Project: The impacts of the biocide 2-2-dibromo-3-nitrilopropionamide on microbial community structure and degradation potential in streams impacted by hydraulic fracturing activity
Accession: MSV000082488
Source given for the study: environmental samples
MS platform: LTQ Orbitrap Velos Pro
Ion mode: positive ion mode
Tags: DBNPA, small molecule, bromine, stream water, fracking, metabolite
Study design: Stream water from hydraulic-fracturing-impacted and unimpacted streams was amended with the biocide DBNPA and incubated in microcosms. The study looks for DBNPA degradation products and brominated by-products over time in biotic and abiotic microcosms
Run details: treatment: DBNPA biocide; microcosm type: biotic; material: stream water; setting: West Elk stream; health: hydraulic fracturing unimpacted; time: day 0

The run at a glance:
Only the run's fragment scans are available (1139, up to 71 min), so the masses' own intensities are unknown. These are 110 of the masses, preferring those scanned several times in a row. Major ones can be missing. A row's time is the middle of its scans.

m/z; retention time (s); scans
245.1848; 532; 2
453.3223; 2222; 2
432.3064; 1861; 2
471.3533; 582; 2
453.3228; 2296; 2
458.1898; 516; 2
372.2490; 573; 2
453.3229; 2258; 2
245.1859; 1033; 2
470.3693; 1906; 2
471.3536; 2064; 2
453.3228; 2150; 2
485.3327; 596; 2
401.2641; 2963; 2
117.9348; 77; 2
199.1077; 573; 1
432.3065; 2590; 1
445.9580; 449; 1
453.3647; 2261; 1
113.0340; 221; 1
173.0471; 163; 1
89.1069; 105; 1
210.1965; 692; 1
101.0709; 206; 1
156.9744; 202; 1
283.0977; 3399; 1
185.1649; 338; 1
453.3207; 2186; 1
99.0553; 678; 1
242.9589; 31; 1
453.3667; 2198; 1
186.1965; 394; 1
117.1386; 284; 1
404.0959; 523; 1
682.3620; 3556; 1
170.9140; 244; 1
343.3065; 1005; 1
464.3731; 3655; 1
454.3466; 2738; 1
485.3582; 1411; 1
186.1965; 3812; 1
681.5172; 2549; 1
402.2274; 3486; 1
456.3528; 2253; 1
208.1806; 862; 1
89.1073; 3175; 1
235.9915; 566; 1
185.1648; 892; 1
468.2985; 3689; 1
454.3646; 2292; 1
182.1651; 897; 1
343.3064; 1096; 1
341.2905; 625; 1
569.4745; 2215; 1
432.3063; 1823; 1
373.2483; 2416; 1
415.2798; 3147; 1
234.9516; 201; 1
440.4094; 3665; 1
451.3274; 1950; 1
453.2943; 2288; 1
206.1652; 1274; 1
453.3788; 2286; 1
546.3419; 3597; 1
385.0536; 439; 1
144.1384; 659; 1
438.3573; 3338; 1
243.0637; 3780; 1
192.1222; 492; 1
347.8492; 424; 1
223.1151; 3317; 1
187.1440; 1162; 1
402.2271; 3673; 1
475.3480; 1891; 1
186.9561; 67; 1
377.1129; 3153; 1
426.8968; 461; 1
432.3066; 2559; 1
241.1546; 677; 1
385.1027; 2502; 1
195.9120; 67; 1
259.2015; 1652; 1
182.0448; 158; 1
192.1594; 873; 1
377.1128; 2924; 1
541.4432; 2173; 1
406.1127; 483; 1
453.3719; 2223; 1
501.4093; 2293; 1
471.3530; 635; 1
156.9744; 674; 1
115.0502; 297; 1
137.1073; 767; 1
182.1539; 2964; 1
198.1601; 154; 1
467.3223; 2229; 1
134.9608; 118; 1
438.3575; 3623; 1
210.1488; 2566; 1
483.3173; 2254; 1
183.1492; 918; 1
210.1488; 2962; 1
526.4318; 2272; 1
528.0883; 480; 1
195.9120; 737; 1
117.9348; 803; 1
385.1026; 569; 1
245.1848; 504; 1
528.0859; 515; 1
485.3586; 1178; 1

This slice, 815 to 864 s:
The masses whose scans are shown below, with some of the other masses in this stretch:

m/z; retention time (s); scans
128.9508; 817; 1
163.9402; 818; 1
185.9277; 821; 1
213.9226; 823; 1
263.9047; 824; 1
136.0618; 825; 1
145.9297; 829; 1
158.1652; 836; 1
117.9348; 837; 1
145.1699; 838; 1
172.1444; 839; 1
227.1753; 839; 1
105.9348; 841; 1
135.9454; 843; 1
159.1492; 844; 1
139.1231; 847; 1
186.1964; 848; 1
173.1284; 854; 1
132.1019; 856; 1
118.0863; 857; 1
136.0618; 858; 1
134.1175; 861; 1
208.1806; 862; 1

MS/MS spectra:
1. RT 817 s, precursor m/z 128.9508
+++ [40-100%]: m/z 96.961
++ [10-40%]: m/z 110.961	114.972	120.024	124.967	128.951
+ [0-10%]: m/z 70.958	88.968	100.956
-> Reads as inorganic or metal-containing ion.

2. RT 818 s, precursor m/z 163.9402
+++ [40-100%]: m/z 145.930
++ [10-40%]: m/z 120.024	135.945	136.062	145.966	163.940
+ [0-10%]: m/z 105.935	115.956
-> Reads as inorganic or metal-containing ion.

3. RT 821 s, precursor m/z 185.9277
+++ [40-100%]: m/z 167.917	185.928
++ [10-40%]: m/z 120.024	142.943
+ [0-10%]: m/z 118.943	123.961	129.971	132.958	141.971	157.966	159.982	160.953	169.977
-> Reads as inorganic or metal-containing ion.

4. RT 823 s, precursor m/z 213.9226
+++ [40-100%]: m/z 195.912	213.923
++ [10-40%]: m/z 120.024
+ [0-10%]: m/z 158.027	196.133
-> Ion C5H3Cl3NO2+, likely [M+H]+ of C5H2Cl3NO2; structure open.
Peak formulas, by exact mass:
  m/z 213.923 C5H3Cl3NO2+ precursor
  m/z 195.912 C5HCl3NO+ (loss of H2O)
Ranked candidates for C5H2Cl3NO2 [M+H]+:
  3,4,5-trichloro-1H-pyrrole-2-carboxylic acid, O=C(O)c1[nH]c(Cl)c(Cl)c1Cl 0.29
  1,4,5-trichloropyrrole-2-carboxylic acid, O=C(O)c1cc(Cl)c(Cl)n1Cl 0.04
  O=C(O)c1c(Cl)[nH]c(Cl)c1Cl (in silico) 0.03
  something else 0.64

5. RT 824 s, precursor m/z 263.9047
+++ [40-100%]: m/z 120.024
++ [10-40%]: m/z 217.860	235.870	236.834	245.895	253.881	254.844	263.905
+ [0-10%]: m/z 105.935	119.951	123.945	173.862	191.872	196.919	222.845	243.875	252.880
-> Reads as inorganic or metal-containing ion.

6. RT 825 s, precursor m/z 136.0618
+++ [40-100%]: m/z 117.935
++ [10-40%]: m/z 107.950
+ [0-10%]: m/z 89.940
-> Ion formula probably C5H6N5+. Some main peaks are unassigned, so the spectrum may be mixed.

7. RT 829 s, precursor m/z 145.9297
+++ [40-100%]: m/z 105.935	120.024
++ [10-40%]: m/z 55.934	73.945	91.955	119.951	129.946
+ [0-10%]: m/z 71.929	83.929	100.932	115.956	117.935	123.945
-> Reads as inorganic or metal-containing ion.

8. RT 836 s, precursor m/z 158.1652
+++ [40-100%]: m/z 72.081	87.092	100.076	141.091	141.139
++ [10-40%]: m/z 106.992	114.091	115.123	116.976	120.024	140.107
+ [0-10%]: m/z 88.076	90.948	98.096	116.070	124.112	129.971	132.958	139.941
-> Ion C8H20N3+, likely [M+H]+ of C8H19N3; structure open.
Peak formulas, by exact mass:
  m/z 141.139 C8H17N2+ (loss of NH3)
  m/z 115.123 C6H15N2+ (loss of C2H5N)
  m/z 98.096 C6H12N+ (loss of C2H8N2)
  m/z 87.092 C4H11N2+ (loss of C4H9N)
  m/z 72.081 C4H10N+ (loss of C4H10N2)
Ranked candidates for C8H19N3 [M+H]+:
  1,4,7-Triazacycloundecane, C1CCNCCNCCNC1 0.09
  N=CCCCNCCCCN (in silico) 0.05
  something else 0.86

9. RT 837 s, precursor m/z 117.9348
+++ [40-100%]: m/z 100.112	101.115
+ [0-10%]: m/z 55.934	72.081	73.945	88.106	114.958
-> Reads as inorganic or metal-containing ion. A better scan would help confirm this.

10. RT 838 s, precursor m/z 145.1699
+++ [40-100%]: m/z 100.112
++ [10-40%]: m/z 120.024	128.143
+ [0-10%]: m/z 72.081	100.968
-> Ion C8H21N2+, likely [M+H]+ of C8H20N2; structure open.
Peak formulas, by exact mass:
  m/z 128.143 C8H18N+ (loss of NH3)
  m/z 100.112 C6H14N+ (loss of C2H7N)

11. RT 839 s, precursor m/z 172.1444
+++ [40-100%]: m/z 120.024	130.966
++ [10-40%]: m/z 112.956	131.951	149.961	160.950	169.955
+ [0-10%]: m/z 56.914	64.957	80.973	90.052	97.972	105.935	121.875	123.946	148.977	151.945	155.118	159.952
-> Ion formula probably C8H18N3O+. This spectrum alone may not be enough to confirm it. Some main peaks are unassigned, so the spectrum may be mixed.

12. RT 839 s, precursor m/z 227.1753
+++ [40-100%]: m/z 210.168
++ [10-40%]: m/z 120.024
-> Ion formula C12H23N2O2+; adduct and structure open. A better scan would help confirm this. Some main peaks are unassigned, so the spectrum may be mixed.

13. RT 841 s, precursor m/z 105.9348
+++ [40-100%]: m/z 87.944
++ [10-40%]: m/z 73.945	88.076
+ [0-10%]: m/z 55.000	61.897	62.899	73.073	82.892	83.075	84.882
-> Reads as inorganic or metal-containing ion.

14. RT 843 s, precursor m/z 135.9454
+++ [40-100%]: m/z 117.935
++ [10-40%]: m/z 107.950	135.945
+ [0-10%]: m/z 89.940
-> Reads as inorganic or metal-containing ion.

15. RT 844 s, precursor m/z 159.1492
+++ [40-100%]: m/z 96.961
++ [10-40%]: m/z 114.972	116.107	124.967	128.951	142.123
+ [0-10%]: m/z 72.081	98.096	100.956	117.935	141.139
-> Ion C8H19N2O+, likely [M+H]+ of C8H18N2O; structure open. Some main peaks are unassigned, so the spectrum may be mixed.

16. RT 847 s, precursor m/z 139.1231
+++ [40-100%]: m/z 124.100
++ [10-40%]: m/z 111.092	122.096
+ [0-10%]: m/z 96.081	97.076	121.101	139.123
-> Ion formula C8H15N2+; adduct and structure open.
Peak formulas, by exact mass:
  m/z 139.123 C8H15N2+ precursor
  m/z 122.096 C8H12N+ (loss of NH3)
  m/z 111.092 C6H11N2+ (loss of C2H4)
  m/z 97.076 C5H9N2+ (loss of C3H6)
  m/z 96.081 C6H10N+ (loss of C2H5N)

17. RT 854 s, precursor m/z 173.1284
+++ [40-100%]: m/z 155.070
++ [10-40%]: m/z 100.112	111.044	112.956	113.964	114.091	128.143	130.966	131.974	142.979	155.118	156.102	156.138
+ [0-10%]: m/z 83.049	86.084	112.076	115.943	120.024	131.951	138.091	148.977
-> Ion formula C8H17N2O2+; adduct and structure open. A better scan would help confirm this. Some main peaks are unassigned, so the spectrum may be mixed.

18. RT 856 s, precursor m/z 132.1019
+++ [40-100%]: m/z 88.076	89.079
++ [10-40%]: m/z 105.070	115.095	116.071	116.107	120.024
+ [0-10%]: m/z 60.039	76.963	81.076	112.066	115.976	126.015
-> Ion C6H14NO2+, likely [M+H]+ of C6H13NO2; structure open. Some main peaks are unassigned, so the spectrum may be mixed.

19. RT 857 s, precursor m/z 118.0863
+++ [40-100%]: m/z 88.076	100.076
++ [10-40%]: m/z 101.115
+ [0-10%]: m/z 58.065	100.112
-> Ion formula C5H12NO2+; adduct and structure open.
Peak formulas, by exact mass:
  m/z 100.076 C5H10NO+ (loss of H2O)
  m/z 88.076 C4H10NO+ (loss of CH2O)
  m/z 58.065 C3H8N+ (loss of C2H4O2)

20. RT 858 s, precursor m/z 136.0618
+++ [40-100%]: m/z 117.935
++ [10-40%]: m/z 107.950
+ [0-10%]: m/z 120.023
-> Ion formula probably C5H6N5+. Some main peaks are unassigned, so the spectrum may be mixed.

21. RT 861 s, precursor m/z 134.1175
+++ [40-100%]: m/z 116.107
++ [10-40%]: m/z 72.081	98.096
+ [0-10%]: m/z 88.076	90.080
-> Ion C6H16NO2+, likely [M+H]+ of C6H15NO2; structure open.
Peak formulas, by exact mass:
  m/z 116.107 C6H14NO+ (loss of H2O)
  m/z 98.096 C6H12N+ (loss of 2 H2O)
  m/z 88.076 C4H10NO+ (loss of C2H6O)
  m/z 72.081 C4H10N+ (loss of C2H6O2)

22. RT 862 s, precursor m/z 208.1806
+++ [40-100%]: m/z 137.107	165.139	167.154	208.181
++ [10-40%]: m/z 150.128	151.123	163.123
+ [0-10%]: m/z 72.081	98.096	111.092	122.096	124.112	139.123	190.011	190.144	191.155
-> Ion formula C12H22N3+; adduct and structure open.
Peak formulas, by exact mass:
  m/z 208.181 C12H22N3+ precursor
  m/z 191.155 C12H19N2+ (loss of NH3)
  m/z 167.154 C10H19N2+ (loss of C2H3N)
  m/z 165.139 C10H17N2+ (loss of C2H5N)
  m/z 163.123 C10H15N2+ (loss of C2H7N)
  m/z 151.123 C9H15N2+ (loss of C3H7N)
  m/z 150.128 C10H16N+ (loss of C2H6N2)
  m/z 137.107 C8H13N2+ (loss of C4H9N)
  m/z 124.112 C8H14N+ (loss of C4H8N2)
  m/z 122.096 C8H12N+ (loss of C4H10N2)
  m/z 111.092 C6H11N2+ (loss of C6H11N)
  m/z 98.096 C6H12N+
  m/z 72.081 C4H10N+

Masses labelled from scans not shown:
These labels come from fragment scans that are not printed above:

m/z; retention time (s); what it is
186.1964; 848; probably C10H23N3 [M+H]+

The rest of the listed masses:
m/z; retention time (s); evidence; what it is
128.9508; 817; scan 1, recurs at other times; probably an inorganic or metal-containing ion (perhaps background, or a peak's tail)
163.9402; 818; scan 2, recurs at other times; probably an inorganic or metal-containing ion (perhaps background, or a peak's tail)
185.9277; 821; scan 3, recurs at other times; probably an inorganic or metal-containing ion (perhaps background, or a peak's tail)
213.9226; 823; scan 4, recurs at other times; probably C5H2Cl3NO2 [M+H]+ (perhaps background, or a peak's tail)
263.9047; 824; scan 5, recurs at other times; probably an inorganic or metal-containing ion (perhaps background, or a peak's tail)
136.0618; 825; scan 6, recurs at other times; tentatively C5H6N5+ (the spectrum may be mixed) (perhaps background, or a peak's tail)
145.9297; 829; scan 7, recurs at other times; probably an inorganic or metal-containing ion (perhaps background, or a peak's tail)
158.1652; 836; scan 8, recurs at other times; probably C8H19N3 [M+H]+ (perhaps background, or a peak's tail)
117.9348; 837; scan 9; probably an inorganic or metal-containing ion
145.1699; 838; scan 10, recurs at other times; probably C8H20N2 [M+H]+ (perhaps background, or a peak's tail)
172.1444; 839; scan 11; tentatively C8H18N3O+ (the spectrum may be mixed)
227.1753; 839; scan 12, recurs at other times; probably C12H23N2O2+ (the spectrum may be mixed) (perhaps background, or a peak's tail)
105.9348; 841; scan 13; probably an inorganic or metal-containing ion
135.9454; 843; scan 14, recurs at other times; probably an inorganic or metal-containing ion (perhaps background, or a peak's tail)
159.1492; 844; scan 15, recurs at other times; probably C8H18N2O [M+H]+ (the spectrum may be mixed) (perhaps background, or a peak's tail)
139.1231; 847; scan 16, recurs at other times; C8H15N2+ (perhaps background, or a peak's tail)
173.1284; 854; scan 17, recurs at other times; probably C8H17N2O2+ (the spectrum may be mixed) (perhaps background, or a peak's tail)
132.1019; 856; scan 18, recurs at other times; probably C6H13NO2 [M+H]+ (the spectrum may be mixed) (perhaps background, or a peak's tail)
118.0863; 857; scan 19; C5H12NO2+
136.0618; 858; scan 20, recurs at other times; tentatively C5H6N5+ (the spectrum may be mixed) (perhaps background, or a peak's tail)
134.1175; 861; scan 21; probably C6H15NO2 [M+H]+
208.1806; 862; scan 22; C12H22N3+